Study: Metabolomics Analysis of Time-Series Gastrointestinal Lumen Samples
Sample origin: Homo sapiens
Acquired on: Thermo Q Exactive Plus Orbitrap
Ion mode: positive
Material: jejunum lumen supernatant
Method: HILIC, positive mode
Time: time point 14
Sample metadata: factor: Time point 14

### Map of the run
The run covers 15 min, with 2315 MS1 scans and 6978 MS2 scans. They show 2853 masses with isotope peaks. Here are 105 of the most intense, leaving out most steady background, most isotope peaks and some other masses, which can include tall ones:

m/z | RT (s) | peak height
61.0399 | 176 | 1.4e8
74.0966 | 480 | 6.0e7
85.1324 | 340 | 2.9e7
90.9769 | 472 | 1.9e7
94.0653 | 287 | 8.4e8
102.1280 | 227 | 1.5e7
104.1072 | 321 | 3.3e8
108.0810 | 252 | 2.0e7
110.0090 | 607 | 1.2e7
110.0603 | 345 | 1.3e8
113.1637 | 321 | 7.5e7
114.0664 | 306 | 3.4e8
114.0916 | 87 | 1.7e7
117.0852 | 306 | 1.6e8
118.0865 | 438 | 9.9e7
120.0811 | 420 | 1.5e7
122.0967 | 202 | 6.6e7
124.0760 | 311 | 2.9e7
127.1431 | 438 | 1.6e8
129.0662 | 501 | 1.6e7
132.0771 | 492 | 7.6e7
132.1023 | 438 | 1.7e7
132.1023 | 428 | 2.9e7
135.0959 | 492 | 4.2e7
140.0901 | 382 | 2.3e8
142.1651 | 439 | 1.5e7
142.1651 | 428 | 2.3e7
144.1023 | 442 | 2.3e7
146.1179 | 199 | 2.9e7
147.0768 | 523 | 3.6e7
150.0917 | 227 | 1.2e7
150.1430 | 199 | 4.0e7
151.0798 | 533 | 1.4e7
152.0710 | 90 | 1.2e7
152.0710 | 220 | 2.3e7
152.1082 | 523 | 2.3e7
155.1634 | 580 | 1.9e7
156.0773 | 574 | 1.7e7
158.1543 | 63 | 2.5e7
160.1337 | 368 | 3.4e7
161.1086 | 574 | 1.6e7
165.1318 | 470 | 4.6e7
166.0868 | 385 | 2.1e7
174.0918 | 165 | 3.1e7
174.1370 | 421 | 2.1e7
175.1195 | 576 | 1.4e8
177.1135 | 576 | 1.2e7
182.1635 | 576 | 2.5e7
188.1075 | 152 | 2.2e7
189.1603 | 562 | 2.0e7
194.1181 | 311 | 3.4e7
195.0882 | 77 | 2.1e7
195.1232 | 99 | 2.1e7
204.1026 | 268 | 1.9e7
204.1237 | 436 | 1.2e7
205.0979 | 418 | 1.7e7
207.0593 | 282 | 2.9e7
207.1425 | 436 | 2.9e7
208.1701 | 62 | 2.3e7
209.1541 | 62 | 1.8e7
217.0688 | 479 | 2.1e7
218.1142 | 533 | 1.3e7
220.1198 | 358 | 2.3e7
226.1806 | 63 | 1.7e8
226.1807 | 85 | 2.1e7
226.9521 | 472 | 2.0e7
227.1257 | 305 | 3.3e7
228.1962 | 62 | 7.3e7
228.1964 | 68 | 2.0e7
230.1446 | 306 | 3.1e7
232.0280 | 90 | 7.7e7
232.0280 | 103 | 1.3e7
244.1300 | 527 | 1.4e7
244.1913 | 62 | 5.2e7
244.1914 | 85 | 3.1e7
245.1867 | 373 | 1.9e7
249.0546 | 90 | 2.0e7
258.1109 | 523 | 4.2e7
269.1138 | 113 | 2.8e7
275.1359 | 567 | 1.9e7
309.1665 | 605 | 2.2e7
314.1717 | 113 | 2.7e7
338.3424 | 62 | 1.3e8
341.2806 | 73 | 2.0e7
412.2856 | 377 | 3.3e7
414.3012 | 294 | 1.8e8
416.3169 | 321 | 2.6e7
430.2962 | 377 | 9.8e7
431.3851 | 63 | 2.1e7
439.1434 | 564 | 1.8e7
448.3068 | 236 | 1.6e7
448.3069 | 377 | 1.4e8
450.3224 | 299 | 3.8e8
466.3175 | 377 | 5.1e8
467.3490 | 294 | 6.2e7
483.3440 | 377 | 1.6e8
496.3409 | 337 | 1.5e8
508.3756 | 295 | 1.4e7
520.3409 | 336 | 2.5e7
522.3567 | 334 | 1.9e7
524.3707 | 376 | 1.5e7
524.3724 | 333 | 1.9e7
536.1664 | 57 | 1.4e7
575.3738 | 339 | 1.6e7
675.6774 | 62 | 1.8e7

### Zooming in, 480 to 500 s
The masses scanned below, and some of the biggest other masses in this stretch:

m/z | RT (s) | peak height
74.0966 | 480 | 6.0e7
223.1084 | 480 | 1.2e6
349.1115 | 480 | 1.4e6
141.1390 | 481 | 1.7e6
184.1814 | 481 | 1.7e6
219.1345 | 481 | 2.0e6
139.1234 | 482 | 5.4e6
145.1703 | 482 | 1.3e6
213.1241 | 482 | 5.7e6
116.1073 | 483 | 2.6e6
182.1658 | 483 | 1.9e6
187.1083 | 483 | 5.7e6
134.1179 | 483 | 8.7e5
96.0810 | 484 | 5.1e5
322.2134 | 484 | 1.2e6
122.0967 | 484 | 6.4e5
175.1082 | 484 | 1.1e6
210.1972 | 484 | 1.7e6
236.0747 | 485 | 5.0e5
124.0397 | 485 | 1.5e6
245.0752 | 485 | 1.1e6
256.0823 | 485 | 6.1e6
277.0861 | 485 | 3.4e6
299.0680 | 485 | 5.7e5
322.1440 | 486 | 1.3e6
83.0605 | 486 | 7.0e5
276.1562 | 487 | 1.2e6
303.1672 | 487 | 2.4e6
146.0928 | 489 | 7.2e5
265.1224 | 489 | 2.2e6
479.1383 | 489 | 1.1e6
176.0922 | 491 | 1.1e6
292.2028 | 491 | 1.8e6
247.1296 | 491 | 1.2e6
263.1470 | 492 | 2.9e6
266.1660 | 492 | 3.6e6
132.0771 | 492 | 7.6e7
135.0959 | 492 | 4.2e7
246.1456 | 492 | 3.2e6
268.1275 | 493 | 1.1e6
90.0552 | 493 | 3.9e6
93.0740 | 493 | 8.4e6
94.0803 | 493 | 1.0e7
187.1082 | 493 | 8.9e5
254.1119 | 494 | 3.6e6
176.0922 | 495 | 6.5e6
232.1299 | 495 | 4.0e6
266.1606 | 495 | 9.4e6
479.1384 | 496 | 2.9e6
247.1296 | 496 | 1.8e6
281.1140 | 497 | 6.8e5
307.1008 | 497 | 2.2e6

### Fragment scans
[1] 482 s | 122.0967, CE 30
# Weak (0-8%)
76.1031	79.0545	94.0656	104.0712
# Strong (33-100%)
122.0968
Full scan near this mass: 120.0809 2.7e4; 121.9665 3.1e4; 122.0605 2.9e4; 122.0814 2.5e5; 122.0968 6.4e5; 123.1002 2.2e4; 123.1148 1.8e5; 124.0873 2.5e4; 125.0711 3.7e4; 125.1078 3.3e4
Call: Likely formula C8H11N ([M+H]+, ion C8H12N+). Confidence 0.77.
Annotated peaks: m/z 122.0968 C8H12N+ precursor | m/z 94.0656 C6H8N+ loss of C2H4 | m/z 79.0545 C6H7+ loss of C2H5N
Possible structures for C8H11N [M+H]+ (probability): N-ethylaniline, CCNc1ccccc1 (0.14) | 2-Ethylaniline, CCc1ccccc1N (0.06) | none of these (0.80)

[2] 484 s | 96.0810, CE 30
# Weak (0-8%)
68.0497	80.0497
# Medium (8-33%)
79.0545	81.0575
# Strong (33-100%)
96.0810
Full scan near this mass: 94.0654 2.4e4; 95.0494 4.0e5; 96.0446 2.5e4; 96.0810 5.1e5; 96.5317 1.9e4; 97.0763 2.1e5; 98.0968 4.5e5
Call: Likely formula C6H9N ([M+H]+, ion C6H10N+). Confidence 0.94.
Annotated peaks: m/z 96.0810 C6H10N+ precursor | m/z 80.0497 C5H6N+ loss of CH4 | m/z 79.0545 C6H7+ loss of NH3 | m/z 68.0497 C4H6N+ loss of C2H4
Possible structures for C6H9N [M+H]+ (probability): 2,5-Dimethyl-1H-pyrrole, Cc1ccc(C)[nH]1 (0.47) | 2,4-dimethyl-1H-pyrrole, Cc1c[nH]c(C)c1 (0.06) | 2,3-dimethyl-1H-pyrrole, Cc1cc[nH]c1C (0.05) | 3,4-dimethyl-1H-pyrrole, Cc1c[nH]cc1C (0.03) | none of these (0.39)

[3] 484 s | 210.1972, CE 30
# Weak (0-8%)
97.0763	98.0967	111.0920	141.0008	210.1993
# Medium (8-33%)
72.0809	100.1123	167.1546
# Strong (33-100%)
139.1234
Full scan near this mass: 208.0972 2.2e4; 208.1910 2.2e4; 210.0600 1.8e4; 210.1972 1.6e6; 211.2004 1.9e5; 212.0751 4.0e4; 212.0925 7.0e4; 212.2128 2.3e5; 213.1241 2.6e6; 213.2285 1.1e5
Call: Ion formula C12H24N3+; adduct and structure open. Confidence 0.98.
Annotated peaks: m/z 210.1993 C12H24N3+ precursor | m/z 167.1546 C10H19N2+ loss of C2H5N | m/z 139.1234 C8H15N2+ loss of C4H9N | m/z 111.0920 C6H11N2+ loss of C6H13N | m/z 100.1123 C6H14N+ loss of C6H10N2 | m/z 98.0967 C6H12N+ loss of C6H12N2 | m/z 97.0763 C5H9N2+ loss of C7H15N | m/z 72.0809 C4H10N+ loss of C8H14N2

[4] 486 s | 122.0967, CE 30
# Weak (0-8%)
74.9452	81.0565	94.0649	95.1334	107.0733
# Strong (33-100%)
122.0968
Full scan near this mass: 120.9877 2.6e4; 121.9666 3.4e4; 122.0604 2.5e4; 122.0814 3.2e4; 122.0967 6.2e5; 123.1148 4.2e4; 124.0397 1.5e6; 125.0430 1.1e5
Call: Likely formula C8H11N ([M+H]+, ion C8H12N+).

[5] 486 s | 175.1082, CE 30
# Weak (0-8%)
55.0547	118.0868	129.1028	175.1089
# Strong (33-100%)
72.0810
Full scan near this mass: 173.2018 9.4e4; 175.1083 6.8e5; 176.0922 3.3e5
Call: [M+H]+ of C7H14N2O3; probably Gly-Val, CC(C)C(NC(=O)CN)C(=O)O or a near isomer. Confidence 0.77. Class: Carboxylic acids and derivatives.
Annotated peaks: m/z 175.1089 C7H15N2O3+ precursor | m/z 72.0810 C4H10N+ loss of C3H5NO3

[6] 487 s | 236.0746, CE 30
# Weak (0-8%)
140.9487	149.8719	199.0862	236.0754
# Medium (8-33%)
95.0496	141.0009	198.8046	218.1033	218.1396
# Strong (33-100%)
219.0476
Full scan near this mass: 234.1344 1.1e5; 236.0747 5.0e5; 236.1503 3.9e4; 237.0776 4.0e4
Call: Ion formula probably C12H14NO2S+. Confidence 0.82.
Annotated peaks: m/z 236.0754 C12H14NO2S+ precursor | m/z 219.0476 C12H11O2S+ loss of NH3 | m/z 141.0009 C6H5O2S+ loss of C6H9N | m/z 95.0496 C6H7O+ loss of C6H7NOS

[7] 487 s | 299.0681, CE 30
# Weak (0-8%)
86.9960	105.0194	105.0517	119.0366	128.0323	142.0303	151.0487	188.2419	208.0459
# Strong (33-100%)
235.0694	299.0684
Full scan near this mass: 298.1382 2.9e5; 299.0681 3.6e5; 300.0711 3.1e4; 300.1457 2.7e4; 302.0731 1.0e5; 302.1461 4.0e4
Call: Ion formula probably C10H16N2NaO5S+. Confidence 0.65.
Annotated peaks: m/z 299.0684 C10H16N2NaO5S+ precursor | m/z 235.0694 C9H12N2NaO4+ loss of CH4OS | m/z 208.0459 C7H9N2NaO4+• | m/z 151.0487 C5H8N2NaO2+ loss of C5H8O3S | m/z 142.0303 C4H9NNaOS+ loss of C6H7NO4 | m/z 128.0323 C3H7NNaO3+ loss of C7H9NO2S | m/z 105.0194 C3H5O4+ loss of C7H11N2NaOS | m/z 86.9960 C3N2Na+

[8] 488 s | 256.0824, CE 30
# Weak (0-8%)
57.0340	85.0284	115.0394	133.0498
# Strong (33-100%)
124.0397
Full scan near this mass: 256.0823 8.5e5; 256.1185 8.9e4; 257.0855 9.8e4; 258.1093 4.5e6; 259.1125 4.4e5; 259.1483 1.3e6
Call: Likely ribosylnicotinic acid, O=C([O-])c1ccc[n+](C2OC(CO)C(O)C2O)c1 (C11H14NO6, [M]+). Confidence 0.83.
Annotated peaks: m/z 133.0498 C5H9O4+ (piece *C1OC(CO)C(O)C1O) | m/z 124.0397 C6H6NO2+ (piece *[n+]1cccc(C(=O)[O-])c1)
Possible structures for C11H13NO6 [M]+ (probability): ribosylnicotinic acid, O=C([O-])c1ccc[n+](C2OC(CO)C(O)C2O)c1 (0.83) | none of these (0.17)

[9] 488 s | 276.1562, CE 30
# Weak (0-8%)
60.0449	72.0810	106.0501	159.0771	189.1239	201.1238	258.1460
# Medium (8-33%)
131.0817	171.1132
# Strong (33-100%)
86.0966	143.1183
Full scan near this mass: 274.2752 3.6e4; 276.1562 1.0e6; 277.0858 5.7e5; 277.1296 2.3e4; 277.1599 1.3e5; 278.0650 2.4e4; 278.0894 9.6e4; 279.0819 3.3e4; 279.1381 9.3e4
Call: Likely formula C11H21N3O5 ([M+H]+, ion C11H22N3O5+). Confidence 0.98.
Annotated peaks: m/z 258.1460 C11H20N3O4+ loss of H2O | m/z 171.1132 C8H15N2O2+ loss of C3H7NO3 | m/z 159.0771 C6H11N2O3+ loss of C5H11NO2 | m/z 143.1183 C7H15N2O+ loss of C4H7NO4 | m/z 131.0817 C5H11N2O2+ loss of C6H11NO3 | m/z 106.0501 C3H8NO3+ loss of C8H14N2O2 | m/z 86.0966 C5H12N+ loss of C6H10N2O5
Possible structures for C11H21N3O5 [M+H]+ (probability): Gly-Leu-Ser, CC(C)CC(NC(=O)CN)C(=O)NC(CO)C(=O)O (0.15) | none of these (0.85)

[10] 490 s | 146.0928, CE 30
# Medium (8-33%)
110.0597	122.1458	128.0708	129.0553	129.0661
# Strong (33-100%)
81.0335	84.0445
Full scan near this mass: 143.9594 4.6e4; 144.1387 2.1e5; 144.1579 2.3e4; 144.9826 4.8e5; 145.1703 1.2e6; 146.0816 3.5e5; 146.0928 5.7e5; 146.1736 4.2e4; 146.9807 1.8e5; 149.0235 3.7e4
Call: Ion formula C5H12N3O2+; adduct and structure open.

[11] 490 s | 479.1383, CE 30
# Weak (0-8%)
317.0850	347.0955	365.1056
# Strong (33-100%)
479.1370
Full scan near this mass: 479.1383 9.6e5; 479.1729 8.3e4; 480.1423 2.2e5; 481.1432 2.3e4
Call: Likely formula C17H28O14 ([M+Na]+, ion C17H28NaO14+). Confidence 0.87.
Annotated peaks: m/z 479.1370 C17H28NaO14+ precursor | m/z 365.1056 C12H22NaO11+ loss of C5H6O3 | m/z 347.0955 C12H20NaO10+ loss of C5H8O4 | m/z 317.0850 C11H18NaO9+ loss of C6H10O5

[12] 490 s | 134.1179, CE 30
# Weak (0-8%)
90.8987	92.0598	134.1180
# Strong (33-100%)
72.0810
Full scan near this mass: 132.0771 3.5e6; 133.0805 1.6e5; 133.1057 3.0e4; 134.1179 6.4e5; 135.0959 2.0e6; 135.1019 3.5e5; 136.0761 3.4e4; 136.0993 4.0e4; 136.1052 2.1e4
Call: Likely formula C6H15NO2 ([M+H]+, ion C6H16NO2+). Confidence 0.74.
Annotated peaks: m/z 134.1180 C6H16NO2+ precursor | m/z 72.0810 C4H10N+ loss of C2H6O2
Possible structures for C6H15NO2 [M+H]+ (probability): 2-(2-(Dimethylamino)ethoxy)ethanol, CN(C)CCOCCO (0.19) | 2-(3-amino-2-methylpropoxy)ethanol, CC(CN)COCCO (0.03) | none of these (0.78)

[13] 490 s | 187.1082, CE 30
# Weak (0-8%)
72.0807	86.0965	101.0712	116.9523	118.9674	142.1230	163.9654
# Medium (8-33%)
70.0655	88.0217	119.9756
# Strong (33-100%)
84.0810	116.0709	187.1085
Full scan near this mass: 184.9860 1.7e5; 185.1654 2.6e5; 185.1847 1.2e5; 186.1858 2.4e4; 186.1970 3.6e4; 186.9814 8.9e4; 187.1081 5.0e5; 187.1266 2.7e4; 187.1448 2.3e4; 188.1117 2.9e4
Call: Likely formula C8H14N2O3 ([M+H]+, ion C8H15N2O3+). Confidence 0.94.
Annotated peaks: m/z 187.1085 C8H15N2O3+ precursor | m/z 116.0709 C5H10NO2+ loss of C3H5NO | m/z 101.0712 C4H9N2O+ loss of C4H6O2 | m/z 84.0810 C5H10N+ loss of C3H5NO3 | m/z 70.0655 C4H8N+ loss of C4H7NO3
Possible structures for C8H14N2O3 [M+H]+ (probability): Alanyl-proline, CC(N)C(=O)N1CCCC1C(=O)O (0.15) | none of these (0.85)

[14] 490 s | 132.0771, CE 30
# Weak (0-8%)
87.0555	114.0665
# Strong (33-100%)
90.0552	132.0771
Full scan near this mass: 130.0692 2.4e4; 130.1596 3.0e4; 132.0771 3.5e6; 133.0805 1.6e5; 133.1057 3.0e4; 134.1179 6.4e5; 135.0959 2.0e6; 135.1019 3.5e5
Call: Likely Creatine, CN(CC(=O)O)C(=N)N (C4H9N3O2, [M+H]+). Confidence 0.86.
Annotated peaks: m/z 132.0771 C4H10N3O2+ precursor | m/z 90.0552 C3H8NO2+ loss of CH2N2
Possible structures for C4H9N3O2 [M+H]+ (probability): Creatine, CN(CC(=O)O)C(=N)N (0.86) | none of these (0.14)

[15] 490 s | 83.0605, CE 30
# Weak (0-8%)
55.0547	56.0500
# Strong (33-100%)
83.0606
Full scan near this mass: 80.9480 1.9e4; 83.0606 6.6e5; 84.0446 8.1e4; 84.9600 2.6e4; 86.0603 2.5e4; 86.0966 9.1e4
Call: Ion formula C4H7N2+; adduct and structure open. Possibly formed in the source. Confidence 1.00.
Annotated peaks: m/z 83.0606 C4H7N2+ precursor | m/z 56.0500 C3H6N+ loss of HCN

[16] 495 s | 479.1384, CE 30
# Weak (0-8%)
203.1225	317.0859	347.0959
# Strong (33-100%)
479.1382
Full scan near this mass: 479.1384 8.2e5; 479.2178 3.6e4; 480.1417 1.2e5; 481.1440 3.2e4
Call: Likely formula C17H28O14 ([M+Na]+, ion C17H28NaO14+). Confidence 0.71.
Annotated peaks: m/z 479.1382 C17H28NaO14+ precursor | m/z 347.0959 C12H20NaO10+ loss of C5H8O4 | m/z 317.0859 C11H18NaO9+ loss of C6H10O5

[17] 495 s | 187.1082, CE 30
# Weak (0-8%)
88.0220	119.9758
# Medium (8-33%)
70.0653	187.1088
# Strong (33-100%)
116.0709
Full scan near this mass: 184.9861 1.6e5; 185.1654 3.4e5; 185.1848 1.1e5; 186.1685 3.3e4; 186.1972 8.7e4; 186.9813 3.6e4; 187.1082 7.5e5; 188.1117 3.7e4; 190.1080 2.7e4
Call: [M+H]+ of C8H14N2O3; probably Alanyl-proline, CC(N)C(=O)N1CCCC1C(=O)O or a near isomer. Confidence 0.74. Class: Carboxylic acids and derivatives.
Annotated peaks: m/z 187.1088 C8H15N2O3+ precursor | m/z 116.0709 C5H10NO2+ loss of C3H5NO | m/z 70.0653 C4H8N+ loss of C4H7NO3

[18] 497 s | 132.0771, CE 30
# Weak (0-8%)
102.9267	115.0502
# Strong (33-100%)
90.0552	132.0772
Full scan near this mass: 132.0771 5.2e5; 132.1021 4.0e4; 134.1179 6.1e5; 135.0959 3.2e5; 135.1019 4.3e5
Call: Likely formula C4H9N3O2 ([M+H]+, ion C4H10N3O2+). Confidence 0.77.
Annotated peaks: m/z 132.0772 C4H10N3O2+ precursor | m/z 90.0552 C3H8NO2+ loss of CH2N2
Possible structures for C4H9N3O2 [M+H]+ (probability): Creatine, CN(CC(=O)O)C(=N)N (0.34) | 2-carbamimidamidopropanoic acid, CC(NC(=N)N)C(=O)O (0.10) | none of these (0.56)

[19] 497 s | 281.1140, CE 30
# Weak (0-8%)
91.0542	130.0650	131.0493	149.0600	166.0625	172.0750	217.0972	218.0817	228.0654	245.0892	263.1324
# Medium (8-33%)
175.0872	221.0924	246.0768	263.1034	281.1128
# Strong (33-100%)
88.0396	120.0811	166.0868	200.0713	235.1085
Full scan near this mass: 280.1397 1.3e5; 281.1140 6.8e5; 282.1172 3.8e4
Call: [M+H]+ of Asp-Phe (C13H16N2O5); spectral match. NC(CC(=O)O)C(=O)NC(Cc1ccccc1)C(=O)O.
Annotated peaks: m/z 281.1128 C13H17N2O5+ precursor | m/z 263.1034 C13H15N2O4+ loss of H2O | m/z 246.0768 C13H12NO4+ loss of H2O + NH3 | m/z 235.1085 C12H15N2O3+ loss of CH2O2 | m/z 221.0924 C11H13N2O3+ (piece *C(N)C(=O)NC(Cc1ccccc1)C(=O)O) | m/z 218.0817 C12H12NO3+ loss of CH5NO2 | m/z 217.0972 C12H13N2O2+ loss of CH2O2 + H2O | m/z 200.0713 C12H10NO2+ | m/z 175.0872 C10H11N2O+ loss of C3H6O4 | m/z 166.0868 C9H12NO2+ (piece *NC(Cc1ccccc1)C(=O)O) | m/z 149.0600 C9H9O2+ (piece *C(Cc1ccccc1)C(=O)O) | m/z 131.0493 C9H7O+ loss of C4H10N2O4 | m/z 130.0650 C9H8N+ loss of C4H9NO5 | m/z 120.0811 C8H10N+ phenylalanine immonium | m/z 91.0542 C7H7+ benzyl/tropylium | m/z 88.0396 C3H6NO2+ loss of C10H11NO3

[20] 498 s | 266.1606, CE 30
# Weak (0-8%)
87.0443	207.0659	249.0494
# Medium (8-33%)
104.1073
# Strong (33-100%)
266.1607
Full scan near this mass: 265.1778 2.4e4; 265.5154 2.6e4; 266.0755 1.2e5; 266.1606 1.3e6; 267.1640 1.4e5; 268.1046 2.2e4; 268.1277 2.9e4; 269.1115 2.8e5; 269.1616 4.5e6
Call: Likely formula C11H24NO6 ([M]+, ion C11H24NO6+). Confidence 0.86.
Annotated peaks: m/z 266.1607 C11H24NO6+ precursor | m/z 104.1073 C5H14NO+ loss of C6H10O5 | m/z 87.0443 C4H7O2+ loss of C7H17NO4
Possible structures (probability): C[N+](C)(C)CCOC1OC(CO)C(O)C(O)C1O as [M]+ (0.46) | 5-aminopentyl beta-mannopyranoside, NCCCCCOC1OC(CO)C(O)C(O)C1O as [M+H]+ (0.09) | C[N+](C)(C)CCOCC1OC(O)C(O)C(O)C1O as [M]+ (0.04) | none of these (0.41)

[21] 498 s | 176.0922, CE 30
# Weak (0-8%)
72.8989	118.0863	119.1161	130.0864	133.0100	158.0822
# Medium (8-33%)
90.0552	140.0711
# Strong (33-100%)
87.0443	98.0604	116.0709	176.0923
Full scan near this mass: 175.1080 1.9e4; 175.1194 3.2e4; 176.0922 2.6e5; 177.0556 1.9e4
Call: Likely Spermidic acid, O=C(O)CCCNCCC(=O)O (C7H13NO4, [M+H]+). Confidence 0.71.
Annotated peaks: m/z 176.0923 C7H14NO4+ precursor | m/z 158.0822 C7H12NO3+ loss of H2O | m/z 140.0711 C7H10NO2+ loss of 2 H2O | m/z 130.0864 C6H12NO2+ loss of CH2O2 | m/z 118.0863 C5H12NO2+ loss of C2H2O2 | m/z 116.0709 C5H10NO2+ loss of C2H4O2 | m/z 98.0604 C5H8NO+ loss of C2H6O3 | m/z 90.0552 C3H8NO2+ loss of C4H6O2 | m/z 87.0443 C4H7O2+ (piece *CCCC(=O)O)
Possible structures for C7H13NO4 [M+H]+ (probability): Spermidic acid, O=C(O)CCCNCCC(=O)O (0.71) | none of these (0.29)

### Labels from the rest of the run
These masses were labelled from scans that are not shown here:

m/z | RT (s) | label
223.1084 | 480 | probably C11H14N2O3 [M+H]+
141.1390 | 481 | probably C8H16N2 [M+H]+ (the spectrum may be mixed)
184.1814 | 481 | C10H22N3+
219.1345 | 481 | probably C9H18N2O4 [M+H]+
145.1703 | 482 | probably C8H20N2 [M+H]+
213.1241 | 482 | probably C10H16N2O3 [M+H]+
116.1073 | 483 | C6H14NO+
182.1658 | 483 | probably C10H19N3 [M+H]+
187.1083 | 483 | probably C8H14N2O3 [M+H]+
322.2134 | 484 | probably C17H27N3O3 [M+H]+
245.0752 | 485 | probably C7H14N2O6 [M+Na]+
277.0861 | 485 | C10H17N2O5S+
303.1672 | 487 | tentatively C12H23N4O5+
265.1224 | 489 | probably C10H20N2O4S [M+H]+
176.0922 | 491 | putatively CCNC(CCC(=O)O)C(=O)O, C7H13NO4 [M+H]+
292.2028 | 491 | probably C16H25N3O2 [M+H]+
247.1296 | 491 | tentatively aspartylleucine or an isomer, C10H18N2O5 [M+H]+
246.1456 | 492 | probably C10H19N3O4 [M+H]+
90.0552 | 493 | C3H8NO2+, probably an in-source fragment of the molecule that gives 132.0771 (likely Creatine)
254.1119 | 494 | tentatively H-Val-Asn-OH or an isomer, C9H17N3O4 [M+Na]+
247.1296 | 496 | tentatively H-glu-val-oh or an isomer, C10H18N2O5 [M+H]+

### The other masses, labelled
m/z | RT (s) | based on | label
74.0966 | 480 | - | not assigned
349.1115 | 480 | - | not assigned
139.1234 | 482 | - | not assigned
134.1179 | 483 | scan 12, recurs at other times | probably C6H15NO2 [M+H]+ (perhaps background, or a peak's tail)
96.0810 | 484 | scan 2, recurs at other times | probably C6H9N [M+H]+ (perhaps background, or a peak's tail)
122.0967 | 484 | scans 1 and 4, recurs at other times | probably C8H11N [M+H]+ (perhaps background, or a peak's tail)
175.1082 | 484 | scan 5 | likely Gly-Val or an isomer, C7H14N2O3 [M+H]+
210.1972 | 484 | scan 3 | C12H24N3+
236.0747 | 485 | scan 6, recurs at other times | tentatively C12H14NO2S+ (perhaps background, or a peak's tail)
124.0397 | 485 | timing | probably an in-source fragment of the molecule that gives 256.0823 (likely ribosylnicotinic acid)
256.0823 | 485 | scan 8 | likely ribosylnicotinic acid, C11H14NO6 [M]+
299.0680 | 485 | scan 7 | tentatively C10H16N2NaO5S+
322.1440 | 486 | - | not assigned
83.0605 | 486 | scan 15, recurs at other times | C4H7N2+ (perhaps background, or a peak's tail)
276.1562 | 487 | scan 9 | probably C11H21N3O5 [M+H]+
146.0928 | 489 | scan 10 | probably C5H12N3O2+
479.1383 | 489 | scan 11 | probably C17H28O14 [M+Na]+
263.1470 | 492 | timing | probably [2M+H]+ of the molecule that gives 132.0771 (likely Creatine)
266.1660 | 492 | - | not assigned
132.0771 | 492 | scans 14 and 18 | likely Creatine, C4H9N3O2 [M+H]+
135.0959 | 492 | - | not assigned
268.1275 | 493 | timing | probably [M+Na]+ of the molecule that gives 246.1456 (C10H19N3O4)
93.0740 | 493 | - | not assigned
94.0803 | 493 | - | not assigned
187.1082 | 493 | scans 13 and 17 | likely Alanyl-proline or an isomer, C8H14N2O3 [M+H]+
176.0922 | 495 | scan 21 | likely Spermidic acid, C7H13NO4 [M+H]+
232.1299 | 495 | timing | probably [M+H]+ of the molecule that gives 254.1119 (tentatively H-Val-Asn-OH or an isomer)
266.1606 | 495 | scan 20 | probably C11H24NO6 [M]+
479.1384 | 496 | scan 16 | probably C17H28O14 [M+Na]+
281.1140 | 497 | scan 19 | putatively Asp-Phe, C13H16N2O5 [M+H]+
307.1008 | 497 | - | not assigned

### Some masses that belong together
- At 485 s, 2 masses probably come from one molecule, likely ribosylnicotinic acid (C11H14NO6): 256.0823 [M]+ and 124.0397 fragment.
- At 492 s, 3 masses probably come from one molecule, likely Creatine (C4H9N3O2): 132.0771 [M+H]+, 263.1470 [2M+H]+ and 90.0552 fragment.
- At 492 s, 2 masses probably come from one molecule, C10H19N3O4: 246.1456 [M+H]+ and 268.1275 [M+Na]+.
- At 494 s, 2 masses probably come from one molecule, tentatively H-Val-Asn-OH or an isomer (C9H17N3O4): 254.1119 [M+Na]+ and 232.1299 [M+H]+.